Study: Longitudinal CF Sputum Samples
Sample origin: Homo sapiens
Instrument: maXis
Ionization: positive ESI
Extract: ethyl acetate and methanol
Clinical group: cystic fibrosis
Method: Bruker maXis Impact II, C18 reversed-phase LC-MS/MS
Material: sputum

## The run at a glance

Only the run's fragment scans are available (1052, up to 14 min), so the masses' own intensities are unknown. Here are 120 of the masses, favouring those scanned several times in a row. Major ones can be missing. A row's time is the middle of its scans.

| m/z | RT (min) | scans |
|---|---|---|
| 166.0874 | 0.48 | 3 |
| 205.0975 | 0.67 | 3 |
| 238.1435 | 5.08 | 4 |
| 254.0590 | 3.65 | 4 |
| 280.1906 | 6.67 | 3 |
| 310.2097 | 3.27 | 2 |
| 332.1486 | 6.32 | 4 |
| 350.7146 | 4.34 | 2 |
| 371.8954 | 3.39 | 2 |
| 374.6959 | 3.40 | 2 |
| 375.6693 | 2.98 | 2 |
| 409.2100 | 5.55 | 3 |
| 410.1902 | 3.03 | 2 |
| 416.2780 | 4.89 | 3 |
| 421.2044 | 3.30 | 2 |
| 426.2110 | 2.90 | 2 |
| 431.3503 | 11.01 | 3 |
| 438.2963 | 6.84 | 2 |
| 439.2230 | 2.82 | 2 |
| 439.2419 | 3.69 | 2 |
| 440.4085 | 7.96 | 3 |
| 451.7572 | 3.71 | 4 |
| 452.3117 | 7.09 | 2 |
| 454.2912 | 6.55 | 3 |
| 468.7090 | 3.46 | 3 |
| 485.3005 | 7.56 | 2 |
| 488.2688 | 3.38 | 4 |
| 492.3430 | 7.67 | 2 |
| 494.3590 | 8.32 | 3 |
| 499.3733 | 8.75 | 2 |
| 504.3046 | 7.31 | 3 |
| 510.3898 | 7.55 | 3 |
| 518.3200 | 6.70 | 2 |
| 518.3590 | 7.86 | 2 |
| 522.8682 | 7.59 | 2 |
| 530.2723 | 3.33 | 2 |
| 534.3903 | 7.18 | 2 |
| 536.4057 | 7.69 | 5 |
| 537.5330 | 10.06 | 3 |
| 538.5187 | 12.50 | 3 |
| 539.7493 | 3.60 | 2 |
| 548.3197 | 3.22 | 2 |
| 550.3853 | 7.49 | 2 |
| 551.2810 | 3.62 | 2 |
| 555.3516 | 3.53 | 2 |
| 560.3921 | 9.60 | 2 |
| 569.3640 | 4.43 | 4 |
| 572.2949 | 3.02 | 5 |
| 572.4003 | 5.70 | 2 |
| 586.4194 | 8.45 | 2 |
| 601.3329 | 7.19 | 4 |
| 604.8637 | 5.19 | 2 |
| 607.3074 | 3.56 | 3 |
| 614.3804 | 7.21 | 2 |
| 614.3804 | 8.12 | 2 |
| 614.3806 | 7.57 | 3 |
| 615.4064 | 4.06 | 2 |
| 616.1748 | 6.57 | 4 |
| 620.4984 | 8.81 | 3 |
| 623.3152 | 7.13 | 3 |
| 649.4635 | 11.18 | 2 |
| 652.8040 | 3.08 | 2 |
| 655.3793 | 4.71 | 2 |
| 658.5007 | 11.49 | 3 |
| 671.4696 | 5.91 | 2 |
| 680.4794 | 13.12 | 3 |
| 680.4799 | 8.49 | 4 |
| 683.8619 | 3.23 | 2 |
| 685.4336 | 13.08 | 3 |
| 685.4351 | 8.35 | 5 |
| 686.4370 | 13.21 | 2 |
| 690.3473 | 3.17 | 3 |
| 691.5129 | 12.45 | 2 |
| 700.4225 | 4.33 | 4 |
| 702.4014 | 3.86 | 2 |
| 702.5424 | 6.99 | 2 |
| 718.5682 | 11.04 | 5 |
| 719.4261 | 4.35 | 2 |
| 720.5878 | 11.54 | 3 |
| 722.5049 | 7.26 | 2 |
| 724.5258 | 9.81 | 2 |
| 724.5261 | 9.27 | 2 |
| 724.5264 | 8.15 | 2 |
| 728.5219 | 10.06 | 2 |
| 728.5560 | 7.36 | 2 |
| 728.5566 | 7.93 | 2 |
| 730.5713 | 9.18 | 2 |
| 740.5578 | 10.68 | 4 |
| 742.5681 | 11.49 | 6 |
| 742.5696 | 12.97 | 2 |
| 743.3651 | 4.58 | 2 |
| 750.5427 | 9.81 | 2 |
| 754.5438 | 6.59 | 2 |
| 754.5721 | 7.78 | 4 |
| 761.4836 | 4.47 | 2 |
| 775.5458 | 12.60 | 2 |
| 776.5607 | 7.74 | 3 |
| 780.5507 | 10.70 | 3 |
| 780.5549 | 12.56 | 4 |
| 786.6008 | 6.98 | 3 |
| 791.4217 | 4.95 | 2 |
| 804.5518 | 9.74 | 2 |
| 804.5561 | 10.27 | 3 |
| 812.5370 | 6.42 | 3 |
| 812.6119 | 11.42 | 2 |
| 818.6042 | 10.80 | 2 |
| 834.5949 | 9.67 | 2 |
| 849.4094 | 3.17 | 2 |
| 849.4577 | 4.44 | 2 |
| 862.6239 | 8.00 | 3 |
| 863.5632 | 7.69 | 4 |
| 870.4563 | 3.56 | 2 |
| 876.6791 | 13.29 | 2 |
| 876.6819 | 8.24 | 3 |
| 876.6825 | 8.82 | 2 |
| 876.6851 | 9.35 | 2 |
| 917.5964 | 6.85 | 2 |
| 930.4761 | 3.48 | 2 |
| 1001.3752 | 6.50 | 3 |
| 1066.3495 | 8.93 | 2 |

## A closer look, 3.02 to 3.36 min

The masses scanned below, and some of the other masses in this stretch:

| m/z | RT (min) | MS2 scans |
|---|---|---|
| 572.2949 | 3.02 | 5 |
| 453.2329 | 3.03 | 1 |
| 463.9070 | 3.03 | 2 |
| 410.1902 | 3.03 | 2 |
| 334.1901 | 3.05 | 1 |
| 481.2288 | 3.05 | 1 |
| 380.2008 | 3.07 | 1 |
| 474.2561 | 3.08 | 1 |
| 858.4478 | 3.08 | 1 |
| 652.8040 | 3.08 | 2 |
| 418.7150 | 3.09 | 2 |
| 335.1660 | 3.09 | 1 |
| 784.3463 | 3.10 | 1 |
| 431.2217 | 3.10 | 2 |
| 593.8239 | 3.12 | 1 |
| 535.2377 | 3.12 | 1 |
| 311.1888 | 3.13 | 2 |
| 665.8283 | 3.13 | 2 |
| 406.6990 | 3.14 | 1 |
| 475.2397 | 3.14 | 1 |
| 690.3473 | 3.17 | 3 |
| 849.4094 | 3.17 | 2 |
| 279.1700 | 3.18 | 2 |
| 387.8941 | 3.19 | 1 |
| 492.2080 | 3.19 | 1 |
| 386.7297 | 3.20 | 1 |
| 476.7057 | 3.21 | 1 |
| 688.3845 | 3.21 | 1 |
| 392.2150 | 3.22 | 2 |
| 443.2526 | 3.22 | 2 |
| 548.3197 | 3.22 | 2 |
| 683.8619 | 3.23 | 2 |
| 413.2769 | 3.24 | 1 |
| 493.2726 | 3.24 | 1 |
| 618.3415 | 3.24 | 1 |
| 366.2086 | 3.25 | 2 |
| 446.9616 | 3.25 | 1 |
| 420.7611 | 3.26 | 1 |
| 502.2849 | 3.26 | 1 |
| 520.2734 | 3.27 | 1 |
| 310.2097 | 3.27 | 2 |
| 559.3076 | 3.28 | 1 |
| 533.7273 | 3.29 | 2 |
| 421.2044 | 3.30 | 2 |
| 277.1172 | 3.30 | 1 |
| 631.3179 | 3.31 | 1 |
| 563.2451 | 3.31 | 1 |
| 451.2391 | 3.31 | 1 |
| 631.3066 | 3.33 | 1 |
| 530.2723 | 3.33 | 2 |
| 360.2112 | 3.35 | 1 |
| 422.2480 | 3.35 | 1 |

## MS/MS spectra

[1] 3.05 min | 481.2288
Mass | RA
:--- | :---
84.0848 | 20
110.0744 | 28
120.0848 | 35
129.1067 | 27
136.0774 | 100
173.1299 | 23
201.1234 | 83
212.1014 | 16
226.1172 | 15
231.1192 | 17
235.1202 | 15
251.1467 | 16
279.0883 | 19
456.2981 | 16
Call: Best ion formula, uncertain: C22H33N4O8+. A better scan would help confirm this.

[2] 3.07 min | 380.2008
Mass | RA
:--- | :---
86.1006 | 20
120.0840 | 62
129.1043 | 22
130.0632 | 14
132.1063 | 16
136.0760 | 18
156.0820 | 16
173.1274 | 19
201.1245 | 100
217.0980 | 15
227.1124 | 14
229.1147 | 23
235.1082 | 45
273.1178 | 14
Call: By mass alone: 156.0820 C11H10N+.

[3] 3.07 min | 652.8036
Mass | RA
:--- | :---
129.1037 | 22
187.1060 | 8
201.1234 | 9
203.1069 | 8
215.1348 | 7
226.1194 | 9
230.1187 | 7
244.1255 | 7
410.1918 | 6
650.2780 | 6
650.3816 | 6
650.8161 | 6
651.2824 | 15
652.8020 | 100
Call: By mass alone: 129.1037 C6H13N2O+.

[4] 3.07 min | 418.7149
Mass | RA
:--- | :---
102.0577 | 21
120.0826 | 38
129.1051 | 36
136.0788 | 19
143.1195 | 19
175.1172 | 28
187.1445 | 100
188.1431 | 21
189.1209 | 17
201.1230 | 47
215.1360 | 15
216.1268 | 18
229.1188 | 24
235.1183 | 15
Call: Not annotated.

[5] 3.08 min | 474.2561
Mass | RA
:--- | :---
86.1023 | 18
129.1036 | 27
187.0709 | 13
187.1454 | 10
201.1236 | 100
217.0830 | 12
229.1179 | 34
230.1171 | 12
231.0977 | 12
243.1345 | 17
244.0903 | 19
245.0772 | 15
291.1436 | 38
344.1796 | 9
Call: Best ion formula, uncertain: C20H36N5O8+. A better scan would help confirm this.
Peaks:
129.1036: C6H13N2O+
187.0709: C5H9N5O3+•
187.1454: C9H19N2O2+
201.1236: C9H17N2O3+
217.0830: C8H13N2O5+
229.1179: C8H15N5O3+•
231.0977: C9H15N2O5+
243.1345: C11H19N2O4+
245.0772: C9H13N2O6+
344.1796: C10H26N5O8+

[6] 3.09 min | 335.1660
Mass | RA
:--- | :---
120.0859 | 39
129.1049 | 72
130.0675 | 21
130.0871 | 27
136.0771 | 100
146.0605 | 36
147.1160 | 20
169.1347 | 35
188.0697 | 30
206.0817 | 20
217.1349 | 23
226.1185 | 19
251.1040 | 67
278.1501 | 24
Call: By mass alone: 169.1347 C9H17N2O+, 136.0771 C8H10NO+, 130.0871 C6H12NO2+.

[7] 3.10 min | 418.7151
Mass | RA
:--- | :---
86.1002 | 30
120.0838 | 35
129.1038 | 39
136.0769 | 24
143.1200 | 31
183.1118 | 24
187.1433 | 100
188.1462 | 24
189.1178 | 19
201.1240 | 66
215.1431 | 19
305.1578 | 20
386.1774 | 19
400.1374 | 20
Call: By mass alone: 136.0769 C8H10NO+.

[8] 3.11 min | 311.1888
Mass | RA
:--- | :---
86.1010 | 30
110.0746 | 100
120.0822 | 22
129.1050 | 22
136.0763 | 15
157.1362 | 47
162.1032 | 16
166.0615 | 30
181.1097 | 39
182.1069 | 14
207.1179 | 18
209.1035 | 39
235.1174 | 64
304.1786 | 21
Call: By mass alone: 120.0822 C8H10N+.

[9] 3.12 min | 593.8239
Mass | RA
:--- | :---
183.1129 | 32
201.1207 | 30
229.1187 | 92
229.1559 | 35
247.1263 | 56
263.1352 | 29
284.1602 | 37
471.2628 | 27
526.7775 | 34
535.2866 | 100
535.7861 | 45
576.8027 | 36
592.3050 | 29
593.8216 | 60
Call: Neutral losses: NH3 to 576.8027.

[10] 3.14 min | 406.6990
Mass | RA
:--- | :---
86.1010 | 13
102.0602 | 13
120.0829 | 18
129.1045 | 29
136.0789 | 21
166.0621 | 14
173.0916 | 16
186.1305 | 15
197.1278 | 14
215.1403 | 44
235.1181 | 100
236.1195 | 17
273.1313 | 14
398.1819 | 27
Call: No annotation.

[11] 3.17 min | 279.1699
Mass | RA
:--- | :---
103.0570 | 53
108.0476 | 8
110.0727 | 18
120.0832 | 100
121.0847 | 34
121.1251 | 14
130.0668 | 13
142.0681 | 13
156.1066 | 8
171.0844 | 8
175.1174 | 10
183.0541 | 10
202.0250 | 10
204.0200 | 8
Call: Likely formula C15H22N2O3 ([M+H]+, ion C15H23N2O3+). Some main peaks are unassigned, so the spectrum may be mixed.

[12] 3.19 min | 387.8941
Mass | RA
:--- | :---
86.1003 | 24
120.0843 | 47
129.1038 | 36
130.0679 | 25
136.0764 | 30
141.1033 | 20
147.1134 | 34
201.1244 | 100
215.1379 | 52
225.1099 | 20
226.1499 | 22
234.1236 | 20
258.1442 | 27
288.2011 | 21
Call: By mass alone: 147.1134 C6H15N2O2+, 141.1033 C7H13N2O+, 136.0764 C8H10NO+.

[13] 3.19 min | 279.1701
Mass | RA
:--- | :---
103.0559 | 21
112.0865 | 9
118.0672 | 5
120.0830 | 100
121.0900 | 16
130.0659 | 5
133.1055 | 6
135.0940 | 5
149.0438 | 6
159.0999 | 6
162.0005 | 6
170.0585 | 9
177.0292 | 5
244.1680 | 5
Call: Likely formula C15H22N2O3 ([M+H]+, ion C15H23N2O3+). Some main peaks are unassigned, so the spectrum may be mixed.

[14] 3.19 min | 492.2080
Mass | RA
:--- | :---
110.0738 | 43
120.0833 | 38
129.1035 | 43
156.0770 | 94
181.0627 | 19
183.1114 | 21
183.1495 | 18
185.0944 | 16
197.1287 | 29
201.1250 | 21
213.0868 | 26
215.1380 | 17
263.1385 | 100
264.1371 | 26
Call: By mass alone: 156.0770 C6H10N3O2+, 129.1035 C6H13N2O+.

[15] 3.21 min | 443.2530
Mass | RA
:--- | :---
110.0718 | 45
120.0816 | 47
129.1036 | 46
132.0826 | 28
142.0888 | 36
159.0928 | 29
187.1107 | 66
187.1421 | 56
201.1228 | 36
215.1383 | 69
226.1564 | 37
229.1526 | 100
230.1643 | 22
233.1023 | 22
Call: By mass alone: 129.1036 C6H13N2O+, 120.0816 C8H10N+.

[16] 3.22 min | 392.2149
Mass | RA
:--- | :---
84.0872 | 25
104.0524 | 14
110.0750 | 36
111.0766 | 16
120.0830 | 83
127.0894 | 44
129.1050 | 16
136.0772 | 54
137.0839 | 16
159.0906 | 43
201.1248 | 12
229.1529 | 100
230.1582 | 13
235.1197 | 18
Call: Best ion formula, uncertain: C20H30N3O5+. A better scan would help confirm this.

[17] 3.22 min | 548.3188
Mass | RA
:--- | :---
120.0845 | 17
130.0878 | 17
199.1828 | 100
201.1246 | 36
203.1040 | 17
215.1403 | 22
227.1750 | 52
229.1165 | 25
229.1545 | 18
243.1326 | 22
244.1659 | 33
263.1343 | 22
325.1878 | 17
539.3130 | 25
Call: Unknown.

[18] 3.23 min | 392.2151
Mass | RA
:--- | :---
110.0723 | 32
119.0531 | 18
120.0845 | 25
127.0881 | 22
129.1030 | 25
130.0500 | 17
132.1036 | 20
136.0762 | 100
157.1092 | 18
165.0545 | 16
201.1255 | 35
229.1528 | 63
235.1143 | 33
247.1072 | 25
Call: Best ion formula, uncertain: C20H30N3O5+. A better scan would help confirm this.

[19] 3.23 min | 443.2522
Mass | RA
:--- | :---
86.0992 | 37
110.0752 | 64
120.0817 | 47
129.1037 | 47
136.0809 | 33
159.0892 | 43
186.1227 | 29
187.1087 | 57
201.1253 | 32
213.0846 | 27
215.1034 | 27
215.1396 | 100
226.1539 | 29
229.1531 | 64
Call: By mass alone: 129.1037 C6H13N2O+, 120.0817 C8H10N+.

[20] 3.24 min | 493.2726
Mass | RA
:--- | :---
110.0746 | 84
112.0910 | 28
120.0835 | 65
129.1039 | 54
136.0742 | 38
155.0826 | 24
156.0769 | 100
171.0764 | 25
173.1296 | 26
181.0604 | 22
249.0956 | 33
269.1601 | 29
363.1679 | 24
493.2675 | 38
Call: By mass alone: 171.0764 C7H11N2O3+, 156.0769 C6H10N3O2+.

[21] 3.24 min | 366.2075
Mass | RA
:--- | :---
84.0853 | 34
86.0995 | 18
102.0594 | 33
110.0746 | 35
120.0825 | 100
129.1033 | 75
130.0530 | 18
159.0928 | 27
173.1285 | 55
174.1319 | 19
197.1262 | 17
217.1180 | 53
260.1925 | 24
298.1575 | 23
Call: Best ion formula, uncertain: C14H33NNaO8+. This ion alone may not settle the call. Some main peaks are unassigned, so the spectrum may be mixed.

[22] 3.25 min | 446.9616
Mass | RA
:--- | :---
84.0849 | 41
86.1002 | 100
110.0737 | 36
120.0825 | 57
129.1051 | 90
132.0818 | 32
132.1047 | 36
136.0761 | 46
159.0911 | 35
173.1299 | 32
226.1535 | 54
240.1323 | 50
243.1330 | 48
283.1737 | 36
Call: By mass alone: 132.0818 C9H10N+.

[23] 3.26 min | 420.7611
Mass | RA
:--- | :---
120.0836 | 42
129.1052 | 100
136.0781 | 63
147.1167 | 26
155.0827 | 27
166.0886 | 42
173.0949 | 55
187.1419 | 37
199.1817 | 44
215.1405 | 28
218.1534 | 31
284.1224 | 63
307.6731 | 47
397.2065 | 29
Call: By mass alone: 147.1167 C11H15+.

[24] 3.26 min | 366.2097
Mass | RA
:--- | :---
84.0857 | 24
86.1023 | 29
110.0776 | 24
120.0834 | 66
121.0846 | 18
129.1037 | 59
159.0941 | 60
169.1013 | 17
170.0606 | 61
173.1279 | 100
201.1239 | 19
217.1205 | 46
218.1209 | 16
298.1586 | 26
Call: Best ion formula, uncertain: C14H33NNaO8+. This ion alone may not settle the call. Some main peaks are unassigned, so the spectrum may be mixed.

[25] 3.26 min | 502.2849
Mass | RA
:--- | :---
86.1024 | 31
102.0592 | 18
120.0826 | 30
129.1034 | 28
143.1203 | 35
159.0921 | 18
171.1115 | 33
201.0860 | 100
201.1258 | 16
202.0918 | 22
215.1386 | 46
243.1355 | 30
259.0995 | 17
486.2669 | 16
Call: By mass alone: 159.0921 C10H11N2+, 129.1034 C6H13N2O+.

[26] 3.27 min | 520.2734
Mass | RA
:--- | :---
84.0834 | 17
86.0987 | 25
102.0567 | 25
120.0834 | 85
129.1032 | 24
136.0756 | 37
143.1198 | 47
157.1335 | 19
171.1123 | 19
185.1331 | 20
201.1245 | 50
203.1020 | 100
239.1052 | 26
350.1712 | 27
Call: Best ion formula, uncertain: C25H38N5O7+. A better scan would help confirm this.
Peaks:
129.1032: C6H13N2O+
136.0756: C8H10NO+
157.1335: C8H17N2O+
185.1331: C14H17+
201.1245: C9H17N2O3+
239.1052: C14H13N3O+•
350.1712: C17H24N3O5+

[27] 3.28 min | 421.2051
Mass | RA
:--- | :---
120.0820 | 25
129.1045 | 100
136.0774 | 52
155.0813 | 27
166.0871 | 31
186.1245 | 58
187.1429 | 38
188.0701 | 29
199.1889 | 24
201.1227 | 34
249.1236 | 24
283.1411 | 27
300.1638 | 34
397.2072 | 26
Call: By mass alone: 120.0820 C8H10N+.

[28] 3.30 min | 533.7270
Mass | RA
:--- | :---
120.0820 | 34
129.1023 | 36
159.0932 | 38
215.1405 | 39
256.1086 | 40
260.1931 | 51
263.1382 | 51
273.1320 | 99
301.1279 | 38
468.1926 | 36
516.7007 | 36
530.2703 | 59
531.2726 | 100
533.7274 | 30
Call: By mass alone: 120.0820 C8H10N+.

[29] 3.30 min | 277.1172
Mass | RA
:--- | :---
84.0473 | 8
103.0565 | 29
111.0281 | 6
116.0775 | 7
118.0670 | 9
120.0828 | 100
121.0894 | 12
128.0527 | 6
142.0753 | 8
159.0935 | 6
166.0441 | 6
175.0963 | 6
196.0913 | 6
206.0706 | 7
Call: Likely formula C14H16N2O4 ([M+H]+, ion C14H17N2O4+). Some main peaks are unassigned, so the spectrum may be mixed.

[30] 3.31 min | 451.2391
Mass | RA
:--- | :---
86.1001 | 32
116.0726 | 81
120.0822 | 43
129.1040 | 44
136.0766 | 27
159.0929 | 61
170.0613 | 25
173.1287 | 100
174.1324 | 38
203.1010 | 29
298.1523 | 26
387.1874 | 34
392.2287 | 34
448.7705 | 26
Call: By mass alone: 136.0766 C8H10NO+, 120.0822 C8H10N+.

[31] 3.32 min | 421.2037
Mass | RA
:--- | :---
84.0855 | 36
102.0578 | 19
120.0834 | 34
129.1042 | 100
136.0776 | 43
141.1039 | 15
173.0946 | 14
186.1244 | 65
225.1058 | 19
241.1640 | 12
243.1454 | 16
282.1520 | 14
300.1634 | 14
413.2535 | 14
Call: Unassigned.

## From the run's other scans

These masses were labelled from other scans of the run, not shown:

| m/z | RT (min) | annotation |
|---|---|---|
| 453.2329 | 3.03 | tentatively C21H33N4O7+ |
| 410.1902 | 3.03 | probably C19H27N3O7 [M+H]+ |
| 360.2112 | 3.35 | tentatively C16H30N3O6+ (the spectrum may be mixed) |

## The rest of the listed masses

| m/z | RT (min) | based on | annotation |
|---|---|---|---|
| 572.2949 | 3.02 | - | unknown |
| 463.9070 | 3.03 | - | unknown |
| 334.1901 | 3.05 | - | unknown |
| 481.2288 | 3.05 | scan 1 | tentatively C22H33N4O8+ |
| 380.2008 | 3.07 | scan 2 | unknown |
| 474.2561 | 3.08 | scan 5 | tentatively C20H36N5O8+ |
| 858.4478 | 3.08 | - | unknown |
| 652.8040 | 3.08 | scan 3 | unknown |
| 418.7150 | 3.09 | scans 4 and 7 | unknown |
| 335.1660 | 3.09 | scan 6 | unknown |
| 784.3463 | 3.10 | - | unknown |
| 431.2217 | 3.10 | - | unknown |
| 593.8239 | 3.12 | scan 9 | unknown |
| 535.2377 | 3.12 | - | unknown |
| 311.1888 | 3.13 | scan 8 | unknown |
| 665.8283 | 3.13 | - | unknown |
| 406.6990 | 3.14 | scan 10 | unknown |
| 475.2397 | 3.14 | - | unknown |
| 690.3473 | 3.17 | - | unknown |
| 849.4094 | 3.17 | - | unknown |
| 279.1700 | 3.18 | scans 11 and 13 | probably C15H22N2O3 [M+H]+ (the spectrum may be mixed) |
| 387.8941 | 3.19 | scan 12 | unknown |
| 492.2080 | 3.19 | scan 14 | unknown |
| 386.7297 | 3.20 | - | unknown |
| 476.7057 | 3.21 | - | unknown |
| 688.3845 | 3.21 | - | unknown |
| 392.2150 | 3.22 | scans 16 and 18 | tentatively C20H30N3O5+ |
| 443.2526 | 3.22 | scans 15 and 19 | unknown |
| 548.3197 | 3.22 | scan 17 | unknown |
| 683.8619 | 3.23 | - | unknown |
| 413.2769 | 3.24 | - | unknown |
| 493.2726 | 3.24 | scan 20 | unknown |
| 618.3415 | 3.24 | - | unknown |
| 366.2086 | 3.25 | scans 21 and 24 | tentatively C14H33NNaO8+ (the spectrum may be mixed) |
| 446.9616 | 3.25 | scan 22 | unknown |
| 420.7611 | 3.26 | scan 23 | unknown |
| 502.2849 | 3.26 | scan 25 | unknown |
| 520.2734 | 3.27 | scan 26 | tentatively C25H38N5O7+ |
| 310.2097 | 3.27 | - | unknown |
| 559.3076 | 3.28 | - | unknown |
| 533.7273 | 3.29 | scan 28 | unknown |
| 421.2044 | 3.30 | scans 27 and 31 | unknown |
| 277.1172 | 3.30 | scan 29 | probably C14H16N2O4 [M+H]+ (the spectrum may be mixed) |
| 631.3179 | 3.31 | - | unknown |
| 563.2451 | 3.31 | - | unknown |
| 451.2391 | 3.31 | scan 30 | unknown |
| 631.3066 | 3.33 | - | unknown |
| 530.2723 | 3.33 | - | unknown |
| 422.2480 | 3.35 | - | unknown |